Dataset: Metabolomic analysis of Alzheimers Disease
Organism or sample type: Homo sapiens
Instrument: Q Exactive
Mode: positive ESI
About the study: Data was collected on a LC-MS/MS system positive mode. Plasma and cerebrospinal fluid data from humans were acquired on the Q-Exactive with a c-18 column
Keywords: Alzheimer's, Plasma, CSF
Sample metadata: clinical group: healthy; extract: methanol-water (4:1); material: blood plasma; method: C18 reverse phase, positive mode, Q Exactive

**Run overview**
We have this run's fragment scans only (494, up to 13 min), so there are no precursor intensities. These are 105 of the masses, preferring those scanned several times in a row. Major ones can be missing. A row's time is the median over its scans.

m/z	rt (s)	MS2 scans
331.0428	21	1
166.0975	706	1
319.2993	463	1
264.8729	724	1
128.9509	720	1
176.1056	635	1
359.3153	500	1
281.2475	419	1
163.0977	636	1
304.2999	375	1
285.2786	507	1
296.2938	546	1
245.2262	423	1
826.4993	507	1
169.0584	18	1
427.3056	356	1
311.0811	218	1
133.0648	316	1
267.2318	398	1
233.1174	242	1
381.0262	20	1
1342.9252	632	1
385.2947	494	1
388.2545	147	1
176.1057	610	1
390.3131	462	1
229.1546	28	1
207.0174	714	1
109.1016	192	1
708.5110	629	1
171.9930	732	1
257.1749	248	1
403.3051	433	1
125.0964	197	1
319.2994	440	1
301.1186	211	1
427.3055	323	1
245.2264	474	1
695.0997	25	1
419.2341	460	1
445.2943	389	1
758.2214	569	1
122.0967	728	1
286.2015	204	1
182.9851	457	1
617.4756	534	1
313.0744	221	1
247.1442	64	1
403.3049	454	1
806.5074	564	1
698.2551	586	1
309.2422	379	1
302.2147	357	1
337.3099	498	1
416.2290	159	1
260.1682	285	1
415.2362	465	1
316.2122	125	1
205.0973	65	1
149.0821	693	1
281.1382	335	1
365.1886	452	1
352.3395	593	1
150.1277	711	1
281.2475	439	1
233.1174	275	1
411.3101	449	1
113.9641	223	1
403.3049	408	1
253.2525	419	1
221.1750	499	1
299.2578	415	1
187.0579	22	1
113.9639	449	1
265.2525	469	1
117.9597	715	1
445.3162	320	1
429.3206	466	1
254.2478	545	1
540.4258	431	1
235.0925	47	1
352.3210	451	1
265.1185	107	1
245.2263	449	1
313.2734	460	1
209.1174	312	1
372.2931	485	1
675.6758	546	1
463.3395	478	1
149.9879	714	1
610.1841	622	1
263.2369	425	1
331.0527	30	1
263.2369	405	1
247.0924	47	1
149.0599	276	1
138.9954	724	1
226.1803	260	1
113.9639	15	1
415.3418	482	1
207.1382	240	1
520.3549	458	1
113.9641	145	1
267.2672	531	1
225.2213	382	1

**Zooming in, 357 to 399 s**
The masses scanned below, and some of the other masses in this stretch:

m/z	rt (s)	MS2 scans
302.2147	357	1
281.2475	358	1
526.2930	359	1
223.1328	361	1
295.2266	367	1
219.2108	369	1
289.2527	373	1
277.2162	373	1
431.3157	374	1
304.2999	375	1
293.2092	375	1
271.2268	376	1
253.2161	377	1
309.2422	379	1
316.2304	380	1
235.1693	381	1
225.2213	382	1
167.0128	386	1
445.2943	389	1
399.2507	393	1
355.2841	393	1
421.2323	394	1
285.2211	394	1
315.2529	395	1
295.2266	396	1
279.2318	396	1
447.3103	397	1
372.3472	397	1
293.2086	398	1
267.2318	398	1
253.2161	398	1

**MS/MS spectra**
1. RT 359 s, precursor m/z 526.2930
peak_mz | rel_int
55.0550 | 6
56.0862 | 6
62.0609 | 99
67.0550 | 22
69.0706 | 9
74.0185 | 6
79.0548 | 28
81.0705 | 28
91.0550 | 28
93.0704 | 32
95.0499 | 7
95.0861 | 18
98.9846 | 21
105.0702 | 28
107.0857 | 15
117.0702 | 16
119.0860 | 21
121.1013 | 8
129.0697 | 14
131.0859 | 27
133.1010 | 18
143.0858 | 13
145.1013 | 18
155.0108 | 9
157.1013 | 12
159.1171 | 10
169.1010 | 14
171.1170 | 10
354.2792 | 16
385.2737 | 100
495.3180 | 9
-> Lipid: LPE 22:6 (C27H44NO7P, [M+H]+).
Peak formulas, by exact mass:
  171.1170 = C13H15+
  169.1010 = C13H13+
  159.1171 = C12H15+
  157.1013 = C12H13+
  155.0108 = C3H8O5P+
  145.1013 = C11H13+
  143.0858 = C11H11+
  133.1010 = C10H13+
  131.0859 = C10H11+
  129.0697 = C10H9+
  121.1013 = C9H13+
  119.0860 = C9H11+
  117.0702 = C9H9+
  107.0857 = C8H11+
  105.0702 = C8H9+
  98.9846 = H4O4P+
  95.0861 = C7H11+
  95.0499 = C6H7O+
  93.0704 = C7H9+
  91.0550 = C7H7+
  81.0705 = C6H9+
  79.0548 = C6H7+
  69.0706 = C5H9+
  67.0550 = C5H7+
  62.0609 = C2H8NO+
  55.0550 = C4H7+

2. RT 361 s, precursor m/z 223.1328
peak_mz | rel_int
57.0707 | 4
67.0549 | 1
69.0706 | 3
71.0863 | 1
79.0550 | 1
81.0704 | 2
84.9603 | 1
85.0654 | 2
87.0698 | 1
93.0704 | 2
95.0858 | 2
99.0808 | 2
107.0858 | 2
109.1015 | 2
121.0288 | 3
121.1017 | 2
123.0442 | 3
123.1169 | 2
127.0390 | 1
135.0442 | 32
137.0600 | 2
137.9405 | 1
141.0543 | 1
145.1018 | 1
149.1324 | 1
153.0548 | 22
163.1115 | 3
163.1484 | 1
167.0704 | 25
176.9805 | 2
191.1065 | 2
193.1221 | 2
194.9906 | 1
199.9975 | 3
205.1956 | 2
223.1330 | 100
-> Composition C13H19O3+; not identified further. Confidence 0.99.
Peak formulas, by exact mass:
  223.1330 = C13H19O3+ precursor
  193.1221 = C12H17O2+ loss of CH2O
  191.1065 = C12H15O2+ loss of CH4O
  167.0704 = C9H11O3+ loss of C4H8
  163.1115 = C11H15O+ loss of C2H4O2
  153.0548 = C8H9O3+ loss of C5H10
  137.0600 = C8H9O2+ loss of C5H10O
  135.0442 = C8H7O2+ loss of C5H12O
  127.0390 = C6H7O3+ loss of C7H12
  123.1169 = C9H15+
  123.0442 = C7H7O2+
  121.1017 = C9H13+
  121.0288 = C7H5O2+
  109.1015 = C8H13+
  107.0858 = C8H11+
  99.0808 = C6H11O+
  95.0858 = C7H11+
  93.0704 = C7H9+
  85.0654 = C5H9O+
  81.0704 = C6H9+
  71.0863 = C5H11+
  69.0706 = C5H9+
  67.0549 = C5H7+
  57.0707 = C4H9+

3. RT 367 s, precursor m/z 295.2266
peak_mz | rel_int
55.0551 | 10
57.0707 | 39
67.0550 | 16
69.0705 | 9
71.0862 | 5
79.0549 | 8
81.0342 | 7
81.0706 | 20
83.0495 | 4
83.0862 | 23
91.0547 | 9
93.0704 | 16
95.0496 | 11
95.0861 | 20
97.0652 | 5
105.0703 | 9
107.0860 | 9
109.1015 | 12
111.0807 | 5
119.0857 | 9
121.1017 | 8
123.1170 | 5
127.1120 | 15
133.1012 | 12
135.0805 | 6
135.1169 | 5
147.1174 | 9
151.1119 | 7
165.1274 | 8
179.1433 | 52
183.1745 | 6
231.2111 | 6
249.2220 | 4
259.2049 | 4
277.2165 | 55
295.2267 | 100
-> Composition C18H31O3+; not identified further. Confidence 1.00.
Peak formulas, by exact mass:
  295.2267 = C18H31O3+ precursor
  277.2165 = C18H29O2+ loss of H2O
  249.2220 = C17H29O+ loss of CH2O2
  231.2111 = C17H27+ loss of CH2O2 + H2O
  183.1745 = C12H23O+
  179.1433 = C12H19O+
  165.1274 = C11H17O+
  151.1119 = C10H15O+
  147.1174 = C11H15+
  135.1169 = C10H15+
  135.0805 = C9H11O+
  133.1012 = C10H13+
  127.1120 = C8H15O+
  123.1170 = C9H15+
  121.1017 = C9H13+
  119.0857 = C9H11+
  111.0807 = C7H11O+
  109.1015 = C8H13+
  107.0860 = C8H11+
  105.0703 = C8H9+
  97.0652 = C6H9O+
  95.0861 = C7H11+
  95.0496 = C6H7O+
  93.0704 = C7H9+
  91.0547 = C7H7+
  83.0862 = C6H11+
  83.0495 = C5H7O+
  81.0706 = C6H9+
  81.0342 = C5H5O+
  79.0549 = C6H7+
  71.0862 = C5H11+
  69.0705 = C5H9+
  67.0550 = C5H7+
  57.0707 = C4H9+
  55.0551 = C4H7+

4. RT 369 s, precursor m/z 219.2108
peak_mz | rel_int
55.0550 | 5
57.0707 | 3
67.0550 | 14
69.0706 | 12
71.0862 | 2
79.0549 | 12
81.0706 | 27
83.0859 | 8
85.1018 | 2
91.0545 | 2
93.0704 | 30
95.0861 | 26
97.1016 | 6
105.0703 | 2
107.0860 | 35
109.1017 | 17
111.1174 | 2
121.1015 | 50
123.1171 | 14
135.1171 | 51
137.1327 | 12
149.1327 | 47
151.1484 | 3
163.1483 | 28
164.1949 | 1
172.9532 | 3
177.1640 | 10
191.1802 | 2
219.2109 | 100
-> Composition C16H27+; not identified further. Confidence 1.00.
Peak formulas, by exact mass:
  219.2109 = C16H27+ precursor
  177.1640 = C13H21+ loss of C3H6
  163.1483 = C12H19+ loss of C4H8
  151.1484 = C11H19+ loss of C5H8
  149.1327 = C11H17+ loss of C5H10
  137.1327 = C10H17+ loss of C6H10
  135.1171 = C10H15+ loss of C6H12
  123.1171 = C9H15+ loss of C7H12
  121.1015 = C9H13+ loss of C7H14
  109.1017 = C8H13+
  107.0860 = C8H11+
  97.1016 = C7H13+
  95.0861 = C7H11+
  93.0704 = C7H9+
  91.0545 = C7H7+
  83.0859 = C6H11+
  81.0706 = C6H9+
  79.0549 = C6H7+
  71.0862 = C5H11+
  69.0706 = C5H9+
  67.0550 = C5H7+
  57.0707 = C4H9+
  55.0550 = C4H7+

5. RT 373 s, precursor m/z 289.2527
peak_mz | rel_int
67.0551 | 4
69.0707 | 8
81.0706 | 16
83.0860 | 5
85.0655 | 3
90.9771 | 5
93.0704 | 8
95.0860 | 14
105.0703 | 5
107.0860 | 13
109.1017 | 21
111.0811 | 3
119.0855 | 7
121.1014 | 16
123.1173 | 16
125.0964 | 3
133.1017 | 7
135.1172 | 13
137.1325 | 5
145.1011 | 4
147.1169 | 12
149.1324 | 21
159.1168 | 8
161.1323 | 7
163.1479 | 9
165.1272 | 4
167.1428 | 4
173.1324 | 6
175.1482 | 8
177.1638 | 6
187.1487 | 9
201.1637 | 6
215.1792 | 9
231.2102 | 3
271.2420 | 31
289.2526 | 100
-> Composition C20H33O+; not identified further. Confidence 1.00.
Peak formulas, by exact mass:
  289.2526 = C20H33O+ precursor
  271.2420 = C20H31+ loss of H2O
  201.1637 = C15H21+ loss of C5H12O
  187.1487 = C14H19+
  177.1638 = C13H21+
  175.1482 = C13H19+
  173.1324 = C13H17+
  167.1428 = C11H19O+
  165.1272 = C11H17O+
  163.1479 = C12H19+
  161.1323 = C12H17+
  159.1168 = C12H15+
  149.1324 = C11H17+
  147.1169 = C11H15+
  145.1011 = C11H13+
  137.1325 = C10H17+
  135.1172 = C10H15+
  133.1017 = C10H13+
  125.0964 = C8H13O+
  123.1173 = C9H15+
  121.1014 = C9H13+
  119.0855 = C9H11+
  111.0811 = C7H11O+
  109.1017 = C8H13+
  107.0860 = C8H11+
  105.0703 = C8H9+
  95.0860 = C7H11+
  93.0704 = C7H9+
  85.0655 = C5H9O+
  83.0860 = C6H11+
  81.0706 = C6H9+
  69.0707 = C5H9+
  67.0551 = C5H7+

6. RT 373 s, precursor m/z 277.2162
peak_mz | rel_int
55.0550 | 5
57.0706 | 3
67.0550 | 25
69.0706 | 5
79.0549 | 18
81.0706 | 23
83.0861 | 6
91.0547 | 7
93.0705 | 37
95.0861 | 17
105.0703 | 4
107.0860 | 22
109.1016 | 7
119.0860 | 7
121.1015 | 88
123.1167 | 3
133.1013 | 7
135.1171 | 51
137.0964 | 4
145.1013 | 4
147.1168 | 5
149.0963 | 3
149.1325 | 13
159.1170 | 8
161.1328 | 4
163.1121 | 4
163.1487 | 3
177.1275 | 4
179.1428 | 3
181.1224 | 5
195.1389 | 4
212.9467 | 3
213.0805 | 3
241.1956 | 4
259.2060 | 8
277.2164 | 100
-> C18H30O3, seen as [M+H-H2O]+: FA 18:3;O.
Peak formulas, by exact mass:
  277.2164 = C18H29O2+ precursor
  259.2060 = C18H27O+ loss of H2O
  241.1956 = C18H25+ loss of 2 H2O
  177.1275 = C12H17O+
  163.1487 = C12H19+
  161.1328 = C12H17+
  159.1170 = C12H15+
  149.1325 = C11H17+
  147.1168 = C11H15+
  145.1013 = C11H13+
  137.0964 = C9H13O+
  135.1171 = C10H15+
  133.1013 = C10H13+
  123.1167 = C9H15+
  121.1015 = C9H13+
  119.0860 = C9H11+
  109.1016 = C8H13+
  107.0860 = C8H11+
  105.0703 = C8H9+
  95.0861 = C7H11+
  93.0705 = C7H9+
  91.0547 = C7H7+
  83.0861 = C6H11+
  81.0706 = C6H9+
  79.0549 = C6H7+
  69.0706 = C5H9+
  67.0550 = C5H7+
  57.0706 = C4H9+
  55.0550 = C4H7+

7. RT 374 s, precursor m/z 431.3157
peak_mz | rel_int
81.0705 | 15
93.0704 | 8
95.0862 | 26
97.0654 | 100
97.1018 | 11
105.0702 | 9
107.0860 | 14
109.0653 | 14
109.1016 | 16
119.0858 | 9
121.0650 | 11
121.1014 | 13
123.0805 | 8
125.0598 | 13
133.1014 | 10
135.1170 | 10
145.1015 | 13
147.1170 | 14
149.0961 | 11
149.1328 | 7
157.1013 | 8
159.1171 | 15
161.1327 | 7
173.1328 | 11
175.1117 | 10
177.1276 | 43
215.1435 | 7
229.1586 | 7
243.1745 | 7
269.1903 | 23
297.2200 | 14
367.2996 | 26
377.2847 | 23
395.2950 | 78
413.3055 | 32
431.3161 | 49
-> Best structure, with high confidence: CC(CCCC(C)C1CCC2C3C(O)CC4=CC(=O)CCC4(C)C3CCC12C)C(=O)O (C27H42O4, [M+H]+). Confidence 0.95.
Peak formulas, by exact mass:
  431.3161 = C27H43O4+ precursor
  413.3055 = C27H41O3+ loss of H2O
  395.2950 = C27H39O2+ loss of 2 H2O
  377.2847 = C27H37O+ loss of 3 H2O
  367.2996 = C26H39O+ loss of CH2O2 + H2O
  269.1903 = C19H25O+
  243.1745 = C17H23O+
  229.1586 = C16H21O+
  215.1435 = C15H19O+
  177.1276 = C12H17O+
  175.1117 = C12H15O+
  173.1328 = C13H17+
  161.1327 = C12H17+
  159.1171 = C12H15+
  157.1013 = C12H13+
  149.1328 = C11H17+
  149.0961 = C10H13O+
  147.1170 = C11H15+
  145.1015 = C11H13+
  135.1170 = C10H15+
  133.1014 = C10H13+
  125.0598 = C7H9O2+
  123.0805 = C8H11O+
  121.1014 = C9H13+
  121.0650 = C8H9O+
  119.0858 = C9H11+
  109.1016 = C8H13+
  109.0653 = C7H9O+
  107.0860 = C8H11+
  105.0702 = C8H9+
  97.1018 = C7H13+
  97.0654 = C6H9O+
  95.0862 = C7H11+
  93.0704 = C7H9+
  81.0705 = C6H9+
Ranked candidates for C27H42O4 [M+H]+:
  CC(CCCC(C)C1CCC2C3C(O)CC4=CC(=O)CCC4(C)C3CCC12C)C(=O)O (0.95)
  not listed (0.05)

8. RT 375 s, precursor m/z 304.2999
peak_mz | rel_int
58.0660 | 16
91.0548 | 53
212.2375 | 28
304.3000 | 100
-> [M]+ of C21H38N: Benzododecinium, CCCCCCCCCCCC[N+](C)(C)Cc1ccccc1, or an isomer much like it. Confidence 0.97. Class: Benzene and substituted derivatives.
Peak formulas, by exact mass:
  304.3000 = C21H38N+ precursor
  212.2375 = C14H30N+ loss of C7H8
  91.0548 = C7H7+
  58.0660 = C3H8N+

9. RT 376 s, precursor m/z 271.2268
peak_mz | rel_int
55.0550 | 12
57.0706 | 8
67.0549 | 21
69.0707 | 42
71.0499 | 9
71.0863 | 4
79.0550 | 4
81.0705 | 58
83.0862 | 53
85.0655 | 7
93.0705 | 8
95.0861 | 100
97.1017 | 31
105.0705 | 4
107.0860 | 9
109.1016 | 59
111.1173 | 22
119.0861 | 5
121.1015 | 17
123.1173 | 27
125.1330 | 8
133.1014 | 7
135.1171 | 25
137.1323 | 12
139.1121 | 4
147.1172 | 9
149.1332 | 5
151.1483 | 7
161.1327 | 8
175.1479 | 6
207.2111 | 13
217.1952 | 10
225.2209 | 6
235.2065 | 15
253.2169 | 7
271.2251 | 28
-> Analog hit: FA 18:2;O | [M+H]+ | delta -26.0157 | -C2H2. So [M+H]+ of C16H30O3. Probably C2H2 fewer; the site is not known. Treat the relationship as a lead only.
Peak formulas, by exact mass:
  271.2251 = C16H31O3+ precursor
  253.2169 = C16H29O2+ loss of H2O
  235.2065 = C16H27O+ loss of 2 H2O
  217.1952 = C16H25+ loss of 3 H2O
  149.1332 = C11H17+
  147.1172 = C11H15+
  139.1121 = C9H15O+
  137.1323 = C10H17+
  135.1171 = C10H15+
  133.1014 = C10H13+
  123.1173 = C9H15+
  121.1015 = C9H13+
  119.0861 = C9H11+
  111.1173 = C8H15+
  109.1016 = C8H13+
  107.0860 = C8H11+
  105.0705 = C8H9+
  97.1017 = C7H13+
  95.0861 = C7H11+
  93.0705 = C7H9+
  85.0655 = C5H9O+
  83.0862 = C6H11+
  81.0705 = C6H9+
  79.0550 = C6H7+
  71.0863 = C5H11+
  71.0499 = C4H7O+
  69.0707 = C5H9+
  67.0549 = C5H7+
  57.0706 = C4H9+
  55.0550 = C4H7+

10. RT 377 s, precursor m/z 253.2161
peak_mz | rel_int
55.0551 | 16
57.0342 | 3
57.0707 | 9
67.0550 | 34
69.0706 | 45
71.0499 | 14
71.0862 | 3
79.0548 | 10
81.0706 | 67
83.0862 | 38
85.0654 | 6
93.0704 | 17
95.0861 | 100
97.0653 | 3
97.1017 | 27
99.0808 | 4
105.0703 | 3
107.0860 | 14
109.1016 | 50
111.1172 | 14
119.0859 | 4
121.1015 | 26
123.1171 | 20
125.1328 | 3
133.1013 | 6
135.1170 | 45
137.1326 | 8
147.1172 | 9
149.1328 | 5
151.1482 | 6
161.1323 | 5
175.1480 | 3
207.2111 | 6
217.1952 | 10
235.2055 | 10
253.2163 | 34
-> Appears at about the same time as scan 9, and the two masses fit one molecule, C16H30O3, as [M+H]+ there and [M+H-H2O]+ here. So this ion is probably C16H29O2+.
Peak formulas, by exact mass:
  253.2163 = C16H29O2+ precursor
  217.1952 = C16H25+ loss of 2 H2O
  207.2111 = C15H27+ loss of CH2O2
  151.1482 = C11H19+
  149.1328 = C11H17+
  137.1326 = C10H17+
  135.1170 = C10H15+
  133.1013 = C10H13+
  123.1171 = C9H15+
  121.1015 = C9H13+
  119.0859 = C9H11+
  111.1172 = C8H15+
  109.1016 = C8H13+
  107.0860 = C8H11+
  97.1017 = C7H13+
  95.0861 = C7H11+
  93.0704 = C7H9+
  85.0654 = C5H9O+
  83.0862 = C6H11+
  81.0706 = C6H9+
  79.0548 = C6H7+
  71.0499 = C4H7O+
  69.0706 = C5H9+
  67.0550 = C5H7+
  57.0707 = C4H9+
  55.0551 = C4H7+

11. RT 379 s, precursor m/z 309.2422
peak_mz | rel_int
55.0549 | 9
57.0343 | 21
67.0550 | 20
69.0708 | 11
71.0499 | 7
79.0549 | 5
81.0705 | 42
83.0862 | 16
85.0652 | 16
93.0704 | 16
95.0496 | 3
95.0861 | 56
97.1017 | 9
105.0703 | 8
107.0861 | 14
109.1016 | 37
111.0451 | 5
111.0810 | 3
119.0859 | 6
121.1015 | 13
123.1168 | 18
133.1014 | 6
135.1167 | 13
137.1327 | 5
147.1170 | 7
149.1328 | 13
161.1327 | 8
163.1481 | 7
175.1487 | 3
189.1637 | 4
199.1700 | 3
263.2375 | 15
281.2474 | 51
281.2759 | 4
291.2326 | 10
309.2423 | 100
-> Composition C19H33O3+; not identified further. Confidence 1.00.
Peak formulas, by exact mass:
  309.2423 = C19H33O3+ precursor
  291.2326 = C19H31O2+ loss of H2O
  281.2474 = C18H33O2+ loss of CO
  263.2375 = C18H31O+ loss of CH2O2
  199.1700 = C12H23O2+
  189.1637 = C14H21+
  175.1487 = C13H19+
  163.1481 = C12H19+
  161.1327 = C12H17+
  149.1328 = C11H17+
  147.1170 = C11H15+
  137.1327 = C10H17+
  135.1167 = C10H15+
  133.1014 = C10H13+
  123.1168 = C9H15+
  121.1015 = C9H13+
  119.0859 = C9H11+
  111.0810 = C7H11O+
  111.0451 = C6H7O2+
  109.1016 = C8H13+
  107.0861 = C8H11+
  105.0703 = C8H9+
  97.1017 = C7H13+
  95.0861 = C7H11+
  95.0496 = C6H7O+
  93.0704 = C7H9+
  85.0652 = C5H9O+
  83.0862 = C6H11+
  81.0705 = C6H9+
  79.0549 = C6H7+
  71.0499 = C4H7O+
  69.0708 = C5H9+
  67.0550 = C5H7+
  57.0343 = C3H5O+
  55.0549 = C4H7+
Ranked candidates for C19H32O3 [M+H]+:
  formyl (9Z,12Z)-octadeca-9,12-dienoate, CCCCCC=CCC=CCCCCCCCC(=O)OC=O (0.06)
  14-(3-oxocyclopenten-1-yl)tetradecanoic acid, O=C(O)CCCCCCCCCCCCCC1=CC(=O)CC1 (0.04)
  not listed (0.90)

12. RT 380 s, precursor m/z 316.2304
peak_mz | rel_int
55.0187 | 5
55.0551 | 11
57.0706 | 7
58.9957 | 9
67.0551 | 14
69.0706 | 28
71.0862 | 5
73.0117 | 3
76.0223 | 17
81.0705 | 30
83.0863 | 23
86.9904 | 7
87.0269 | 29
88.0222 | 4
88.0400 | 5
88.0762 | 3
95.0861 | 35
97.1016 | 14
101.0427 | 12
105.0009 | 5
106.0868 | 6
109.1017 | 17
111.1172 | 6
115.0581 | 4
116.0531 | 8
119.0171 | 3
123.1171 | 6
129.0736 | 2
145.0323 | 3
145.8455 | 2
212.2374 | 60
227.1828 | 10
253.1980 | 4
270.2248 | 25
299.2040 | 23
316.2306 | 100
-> Ion C17H34NO2S+, likely [M+H]+ of C17H33NO2S; structure open. Confidence 0.97. Class: Carboxylic acids and derivatives.
Peak formulas, by exact mass:
  316.2306 = C17H34NO2S+ precursor
  299.2040 = C17H31O2S+ loss of NH3
  227.1828 = C14H27S+ loss of C3H7NO2
  212.2374 = C14H30N+
  145.0323 = C6H9O2S+
  129.0736 = C7H13S+
  123.1171 = C9H15+
  119.0171 = C4H7O2S+
  116.0531 = C5H10NS+
  115.0581 = C6H11S+
  111.1172 = C8H15+
  109.1017 = C8H13+
  106.0868 = C4H12NO2+
  105.0009 = C3H5O2S+
  101.0427 = C5H9S+
  97.1016 = C7H13+
  95.0861 = C7H11+
  88.0762 = C4H10NO+
  88.0400 = C3H6NO2+
  88.0222 = C3H6NS+
  87.0269 = C4H7S+
  86.9904 = C3H3OS+
  83.0863 = C6H11+
  81.0705 = C6H9+
  76.0223 = C2H6NS+
  73.0117 = C3H5S+
  71.0862 = C5H11+
  69.0706 = C5H9+
  67.0551 = C5H7+
  58.9957 = C2H3S+
  57.0706 = C4H9+
  55.0551 = C4H7+
  55.0187 = C3H3O+
Ranked candidates for C17H33NO2S [M+H]+:
  2-tridecyl-1,3-thiazolidine-4-carboxylic acid, CCCCCCCCCCCCCC1NC(C(=O)O)CS1 (0.42)
  not listed (0.58)

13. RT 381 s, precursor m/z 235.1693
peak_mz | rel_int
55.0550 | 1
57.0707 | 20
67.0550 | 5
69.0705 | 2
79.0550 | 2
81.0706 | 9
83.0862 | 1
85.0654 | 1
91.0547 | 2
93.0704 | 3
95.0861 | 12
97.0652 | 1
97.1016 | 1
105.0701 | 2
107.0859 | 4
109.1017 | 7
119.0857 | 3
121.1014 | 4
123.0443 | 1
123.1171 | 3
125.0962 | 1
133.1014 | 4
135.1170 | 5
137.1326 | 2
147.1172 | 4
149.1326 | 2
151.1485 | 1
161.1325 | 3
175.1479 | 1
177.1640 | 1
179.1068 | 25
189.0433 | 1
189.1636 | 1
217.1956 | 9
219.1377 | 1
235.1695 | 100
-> Ion C15H23O2+, likely [M+H]+ of C15H22O2; structure open. Confidence 0.98.
Peak formulas, by exact mass:
  235.1695 = C15H23O2+ precursor
  179.1068 = C11H15O2+ loss of C4H8
  175.1479 = C13H19+ loss of C2H4O2
  161.1325 = C12H17+ loss of C3H6O2
  151.1485 = C11H19+ loss of C4H4O2
  149.1326 = C11H17+ loss of C4H6O2
  147.1172 = C11H15+ loss of C4H8O2
  137.1326 = C10H17+ loss of C5H6O2
  135.1170 = C10H15+
  133.1014 = C10H13+
  123.1171 = C9H15+
  123.0443 = C7H7O2+
  121.1014 = C9H13+
  119.0857 = C9H11+
  109.1017 = C8H13+
  107.0859 = C8H11+
  105.0701 = C8H9+
  97.1016 = C7H13+
  97.0652 = C6H9O+
  95.0861 = C7H11+
  93.0704 = C7H9+
  91.0547 = C7H7+
  85.0654 = C5H9O+
  83.0862 = C6H11+
  81.0706 = C6H9+
  79.0550 = C6H7+
  69.0705 = C5H9+
  67.0550 = C5H7+
  57.0707 = C4H9+
Ranked candidates for C15H22O2 [M+H]+:
  3,5-Ditert-butyl-4-hydroxybenzaldehyde, CC(C)(C)c1cc(C=O)cc(C(C)(C)C)c1O (0.22)
  3,5-Di-tert-butylsalicylaldehyde, CC(C)(C)c1cc(C=O)c(O)c(C(C)(C)C)c1 (0.13)
  3,5-Di-tert-butylbenzoic acid, CC(C)(C)c1cc(C(=O)O)cc(C(C)(C)C)c1 (0.04)
  not listed (0.61)

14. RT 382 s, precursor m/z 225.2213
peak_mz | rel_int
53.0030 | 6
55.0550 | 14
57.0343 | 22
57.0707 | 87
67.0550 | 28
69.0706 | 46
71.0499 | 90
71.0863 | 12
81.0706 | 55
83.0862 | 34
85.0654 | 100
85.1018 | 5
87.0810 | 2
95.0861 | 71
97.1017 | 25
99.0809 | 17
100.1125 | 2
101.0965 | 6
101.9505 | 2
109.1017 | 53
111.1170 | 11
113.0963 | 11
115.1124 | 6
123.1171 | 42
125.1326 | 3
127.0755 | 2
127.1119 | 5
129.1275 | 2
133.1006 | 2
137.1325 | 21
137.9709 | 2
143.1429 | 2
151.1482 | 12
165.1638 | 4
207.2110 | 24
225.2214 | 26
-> Composition C15H29O+; not identified further. Confidence 1.00.
Peak formulas, by exact mass:
  225.2214 = C15H29O+ precursor
  207.2110 = C15H27+ loss of H2O
  165.1638 = C12H21+ loss of C3H8O
  151.1482 = C11H19+ loss of C4H10O
  137.1325 = C10H17+ loss of C5H12O
  127.1119 = C8H15O+ loss of C7H14
  123.1171 = C9H15+
  115.1124 = C7H15O+
  113.0963 = C7H13O+
  111.1170 = C8H15+
  109.1017 = C8H13+
  101.0965 = C6H13O+
  99.0809 = C6H11O+
  97.1017 = C7H13+
  95.0861 = C7H11+
  85.1018 = C6H13+
  85.0654 = C5H9O+
  83.0862 = C6H11+
  81.0706 = C6H9+
  71.0863 = C5H11+
  71.0499 = C4H7O+
  69.0706 = C5H9+
  67.0550 = C5H7+
  57.0707 = C4H9+
  57.0343 = C3H5O+
  55.0550 = C4H7+

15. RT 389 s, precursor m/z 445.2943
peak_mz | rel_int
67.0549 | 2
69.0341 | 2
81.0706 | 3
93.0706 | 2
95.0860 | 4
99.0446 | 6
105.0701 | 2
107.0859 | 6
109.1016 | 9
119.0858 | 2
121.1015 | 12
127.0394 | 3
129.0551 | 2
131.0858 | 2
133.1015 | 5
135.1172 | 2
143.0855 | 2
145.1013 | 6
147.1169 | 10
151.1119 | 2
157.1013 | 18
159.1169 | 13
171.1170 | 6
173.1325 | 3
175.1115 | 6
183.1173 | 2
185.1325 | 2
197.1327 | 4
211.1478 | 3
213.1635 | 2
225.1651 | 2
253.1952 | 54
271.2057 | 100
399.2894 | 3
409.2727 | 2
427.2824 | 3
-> Composition C27H41O5+; not identified further. Confidence 1.00.
Peak formulas, by exact mass:
  271.2057 = C19H27O+
  253.1952 = C19H25+
  197.1327 = C15H17+
  175.1115 = C12H15O+
  171.1170 = C13H15+
  159.1169 = C12H15+
  157.1013 = C12H13+
  147.1169 = C11H15+
  145.1013 = C11H13+
  133.1015 = C10H13+
  121.1015 = C9H13+
  109.1016 = C8H13+
  107.0859 = C8H11+
  99.0446 = C5H7O2+
  95.0860 = C7H11+

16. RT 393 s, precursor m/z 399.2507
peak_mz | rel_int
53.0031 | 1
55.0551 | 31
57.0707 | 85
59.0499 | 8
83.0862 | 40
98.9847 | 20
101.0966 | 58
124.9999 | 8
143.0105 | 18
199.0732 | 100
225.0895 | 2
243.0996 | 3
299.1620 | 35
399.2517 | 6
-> Best structure, with high confidence: Tri(butoxyethyl)phosphate, CCCCOCCOP(=O)(OCCOCCCC)OCCOCCCC (C18H39O7P, [M+H]+). Confidence 0.97.
Peak formulas, by exact mass:
  399.2517 = C18H40O7P+ precursor
  299.1620 = C12H28O6P+
  199.0732 = C6H16O5P+
  143.0105 = C2H8O5P+
  124.9999 = C2H6O4P+
  101.0966 = C6H13O+
  98.9847 = H4O4P+
  83.0862 = C6H11+
  59.0499 = C3H7O+
  57.0707 = C4H9+
  55.0551 = C4H7+
Ranked candidates for C18H39O7P [M+H]+:
  Tri(butoxyethyl)phosphate, CCCCOCCOP(=O)(OCCOCCCC)OCCOCCCC (0.97)
  not listed (0.03)

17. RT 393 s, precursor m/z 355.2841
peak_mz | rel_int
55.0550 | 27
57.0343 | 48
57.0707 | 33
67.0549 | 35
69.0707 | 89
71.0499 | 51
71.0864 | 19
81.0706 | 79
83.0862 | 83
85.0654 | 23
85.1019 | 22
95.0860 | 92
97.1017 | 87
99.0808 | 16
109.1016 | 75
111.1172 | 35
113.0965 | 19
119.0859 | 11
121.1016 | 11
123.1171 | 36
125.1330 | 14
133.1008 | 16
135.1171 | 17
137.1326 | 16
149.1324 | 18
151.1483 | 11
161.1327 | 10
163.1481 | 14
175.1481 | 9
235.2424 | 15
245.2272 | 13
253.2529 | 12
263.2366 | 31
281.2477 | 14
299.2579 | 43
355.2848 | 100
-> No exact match. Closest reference: MG 16:1 ([M+H-H2O]+ 311.2581), shifted by +44.0262 (+C2H4O). Ion formula C21H39O4+. Treat the relationship as a lead only.
Peak formulas, by exact mass:
  355.2848 = C21H39O4+ precursor
  281.2477 = C18H33O2+ loss of C3H6O2
  163.1481 = C12H19+
  151.1483 = C11H19+
  149.1324 = C11H17+
  137.1326 = C10H17+
  135.1171 = C10H15+
  125.1330 = C9H17+
  123.1171 = C9H15+
  121.1016 = C9H13+
  119.0859 = C9H11+
  113.0965 = C7H13O+
  111.1172 = C8H15+
  109.1016 = C8H13+
  99.0808 = C6H11O+
  97.1017 = C7H13+
  95.0860 = C7H11+
  85.1019 = C6H13+
  85.0654 = C5H9O+
  83.0862 = C6H11+
  81.0706 = C6H9+
  71.0864 = C5H11+
  71.0499 = C4H7O+
  69.0707 = C5H9+
  67.0549 = C5H7+
  57.0707 = C4H9+
  57.0343 = C3H5O+
  55.0550 = C4H7+

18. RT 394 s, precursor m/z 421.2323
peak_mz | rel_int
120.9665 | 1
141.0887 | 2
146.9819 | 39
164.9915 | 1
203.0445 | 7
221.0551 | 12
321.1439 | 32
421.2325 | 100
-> Appears at about the same time as scan 16, and together they fit one molecule, C18H39O7P, as [M+H]+ there and [M+Na]+ here. So this ion is probably C18H39NaO7P+.
Peak formulas, by exact mass:
  421.2325 = C18H39NaO7P+ precursor
  321.1439 = C12H27NaO6P+
  221.0551 = C6H15NaO5P+
  203.0445 = C6H13NaO4P+
  146.9819 = C2H5NaO4P+
  141.0887 = C6H14NaO2+
Ranked candidates for C18H39O7P [M+Na]+:
  Tri(butoxyethyl)phosphate, CCCCOCCOP(=O)(OCCOCCCC)OCCOCCCC (0.17)
  not listed (0.83)

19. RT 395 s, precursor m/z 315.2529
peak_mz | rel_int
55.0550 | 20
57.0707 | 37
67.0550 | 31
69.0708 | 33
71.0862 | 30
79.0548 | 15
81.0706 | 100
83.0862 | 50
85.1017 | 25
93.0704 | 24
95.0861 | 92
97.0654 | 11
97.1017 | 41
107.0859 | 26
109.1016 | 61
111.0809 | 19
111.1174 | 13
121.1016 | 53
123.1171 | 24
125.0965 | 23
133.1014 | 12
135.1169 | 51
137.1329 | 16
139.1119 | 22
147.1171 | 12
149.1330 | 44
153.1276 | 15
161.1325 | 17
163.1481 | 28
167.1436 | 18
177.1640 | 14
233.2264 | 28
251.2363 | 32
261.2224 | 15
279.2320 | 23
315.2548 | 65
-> [M+H]+ of C18H34O4; a weak lead is Octadecanedioic acid, O=C(O)CCCCCCCCCCCCCCCCC(=O)O or something close to it. Confidence 0.60.
Peak formulas, by exact mass:
  315.2548 = C18H35O4+ precursor
  279.2320 = C18H31O2+ loss of 2 H2O
  261.2224 = C18H29O+ loss of 3 H2O
  233.2264 = C17H29+
  167.1436 = C11H19O+
  163.1481 = C12H19+
  161.1325 = C12H17+
  153.1276 = C10H17O+
  149.1330 = C11H17+
  147.1171 = C11H15+
  139.1119 = C9H15O+
  137.1329 = C10H17+
  135.1169 = C10H15+
  133.1014 = C10H13+
  125.0965 = C8H13O+
  123.1171 = C9H15+
  121.1016 = C9H13+
  111.1174 = C8H15+
  111.0809 = C7H11O+
  109.1016 = C8H13+
  107.0859 = C8H11+
  97.1017 = C7H13+
  97.0654 = C6H9O+
  95.0861 = C7H11+
  93.0704 = C7H9+
  85.1017 = C6H13+
  83.0862 = C6H11+
  81.0706 = C6H9+
  79.0548 = C6H7+
  71.0862 = C5H11+
  69.0708 = C5H9+
  67.0550 = C5H7+
  57.0707 = C4H9+
  55.0550 = C4H7+

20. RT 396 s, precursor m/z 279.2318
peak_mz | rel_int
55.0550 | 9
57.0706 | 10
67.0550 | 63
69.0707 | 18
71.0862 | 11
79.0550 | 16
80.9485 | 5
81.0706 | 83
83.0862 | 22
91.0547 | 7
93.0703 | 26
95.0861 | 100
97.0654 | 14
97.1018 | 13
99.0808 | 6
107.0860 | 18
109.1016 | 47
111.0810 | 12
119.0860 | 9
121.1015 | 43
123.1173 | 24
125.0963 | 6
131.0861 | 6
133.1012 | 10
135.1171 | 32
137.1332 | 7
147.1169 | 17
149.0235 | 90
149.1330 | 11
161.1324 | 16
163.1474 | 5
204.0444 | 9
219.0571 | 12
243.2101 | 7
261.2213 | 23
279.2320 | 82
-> Comes out with scan 19, and together they fit one molecule, C18H34O4, as [M+H]+ there and [M+H-2H2O]+ here. That would make the ion C18H31O2+.
Peak formulas, by exact mass:
  279.2320 = C18H31O2+ precursor
  261.2213 = C18H29O+ loss of H2O
  161.1324 = C12H17+
  149.1330 = C11H17+
  147.1169 = C11H15+
  137.1332 = C10H17+
  135.1171 = C10H15+
  133.1012 = C10H13+
  131.0861 = C10H11+
  125.0963 = C8H13O+
  123.1173 = C9H15+
  121.1015 = C9H13+
  119.0860 = C9H11+
  111.0810 = C7H11O+
  109.1016 = C8H13+
  107.0860 = C8H11+
  99.0808 = C6H11O+
  97.1018 = C7H13+
  97.0654 = C6H9O+
  95.0861 = C7H11+
  93.0703 = C7H9+
  91.0547 = C7H7+
  83.0862 = C6H11+
  81.0706 = C6H9+
  79.0550 = C6H7+
  71.0862 = C5H11+
  69.0707 = C5H9+
  67.0550 = C5H7+
  57.0706 = C4H9+
  55.0550 = C4H7+

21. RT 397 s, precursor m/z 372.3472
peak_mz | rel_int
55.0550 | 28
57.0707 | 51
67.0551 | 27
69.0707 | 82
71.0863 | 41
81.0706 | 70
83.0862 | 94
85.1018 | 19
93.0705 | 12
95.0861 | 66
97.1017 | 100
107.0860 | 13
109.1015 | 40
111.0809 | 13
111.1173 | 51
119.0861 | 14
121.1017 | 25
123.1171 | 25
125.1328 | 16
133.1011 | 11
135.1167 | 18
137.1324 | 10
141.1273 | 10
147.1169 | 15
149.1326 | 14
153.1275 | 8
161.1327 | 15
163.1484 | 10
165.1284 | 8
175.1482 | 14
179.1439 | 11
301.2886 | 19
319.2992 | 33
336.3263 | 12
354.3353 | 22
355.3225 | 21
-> Composition C22H46NO3+; not identified further. Confidence 0.99.
Peak formulas, by exact mass:
  355.3225 = C22H43O3+ loss of NH3
  336.3263 = C22H42NO+ loss of 2 H2O
  179.1439 = C12H19O+
  175.1482 = C13H19+
  165.1284 = C11H17O+
  163.1484 = C12H19+
  161.1327 = C12H17+
  153.1275 = C10H17O+
  149.1326 = C11H17+
  147.1169 = C11H15+
  141.1273 = C9H17O+
  137.1324 = C10H17+
  135.1167 = C10H15+
  133.1011 = C10H13+
  125.1328 = C9H17+
  123.1171 = C9H15+
  121.1017 = C9H13+
  119.0861 = C9H11+
  111.1173 = C8H15+
  111.0809 = C7H11O+
  109.1015 = C8H13+
  107.0860 = C8H11+
  97.1017 = C7H13+
  95.0861 = C7H11+
  93.0705 = C7H9+
  85.1018 = C6H13+
  83.0862 = C6H11+
  81.0706 = C6H9+
  71.0863 = C5H11+
  69.0707 = C5H9+
  67.0551 = C5H7+
  57.0707 = C4H9+
  55.0550 = C4H7+

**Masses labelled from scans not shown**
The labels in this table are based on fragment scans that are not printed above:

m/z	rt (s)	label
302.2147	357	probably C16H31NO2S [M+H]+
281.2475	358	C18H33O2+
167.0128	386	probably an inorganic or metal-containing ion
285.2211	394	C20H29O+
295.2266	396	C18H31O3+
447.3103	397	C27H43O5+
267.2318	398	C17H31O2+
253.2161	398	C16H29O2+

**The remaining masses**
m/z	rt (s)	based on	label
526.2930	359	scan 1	LPE 22:6, C27H44NO7P [M+H]+
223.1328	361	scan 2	C13H19O3+
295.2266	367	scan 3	C18H31O3+
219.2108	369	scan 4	C16H27+
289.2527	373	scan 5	C20H33O+
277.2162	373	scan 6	putatively FA 18:3;O, C18H30O3 [M+H-H2O]+
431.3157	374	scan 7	CC(CCCC(C)C1CCC2C3C(O)CC4=CC(=O)CCC4(C)C3CCC12C)C(=O)O, C27H42O4 [M+H]+
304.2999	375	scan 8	Benzododecinium or an isomer, C21H38N [M]+, usually a lab contaminant
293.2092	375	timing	probably [M+Na]+ of the molecule that gives 271.2268 (C16H30O3)
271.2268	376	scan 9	probably C16H30O3 [M+H]+
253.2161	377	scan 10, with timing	probably [M+H-H2O]+ of the molecule that gives 271.2268 (C16H30O3)
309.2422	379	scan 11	C19H33O3+
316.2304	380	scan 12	probably C17H33NO2S [M+H]+
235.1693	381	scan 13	probably C15H22O2 [M+H]+
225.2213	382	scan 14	C15H29O+
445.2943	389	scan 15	C27H41O5+
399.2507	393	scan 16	Tri(butoxyethyl)phosphate, C18H39O7P [M+H]+, usually a lab contaminant
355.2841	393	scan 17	C21H39O4+
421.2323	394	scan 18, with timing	probably [M+Na]+ of the molecule that gives 399.2507 (Tri(butoxyethyl)phosphate), usually a lab contaminant
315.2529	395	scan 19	tentatively Octadecanedioic acid or an isomer, C18H34O4 [M+H]+
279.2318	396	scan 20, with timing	probably [M+H-2H2O]+ of the molecule that gives 315.2529 (tentatively Octadecanedioic acid or an isomer)
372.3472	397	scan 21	C22H46NO3+
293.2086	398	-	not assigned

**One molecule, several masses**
- At 376 s, 3 masses probably come from one molecule, C16H30O3: 271.2268 [M+H]+, 293.2092 [M+Na]+ and 253.2161 [M+H-H2O]+.
- At 393 s, 2 masses probably come from one molecule, Tri(butoxyethyl)phosphate (C18H39O7P), usually a lab contaminant: 399.2507 [M+H]+ and 421.2323 [M+Na]+.
- At 395 s, 2 masses probably come from one molecule, tentatively Octadecanedioic acid or an isomer (C18H34O4): 315.2529 [M+H]+ and 279.2318 [M+H-2H2O]+.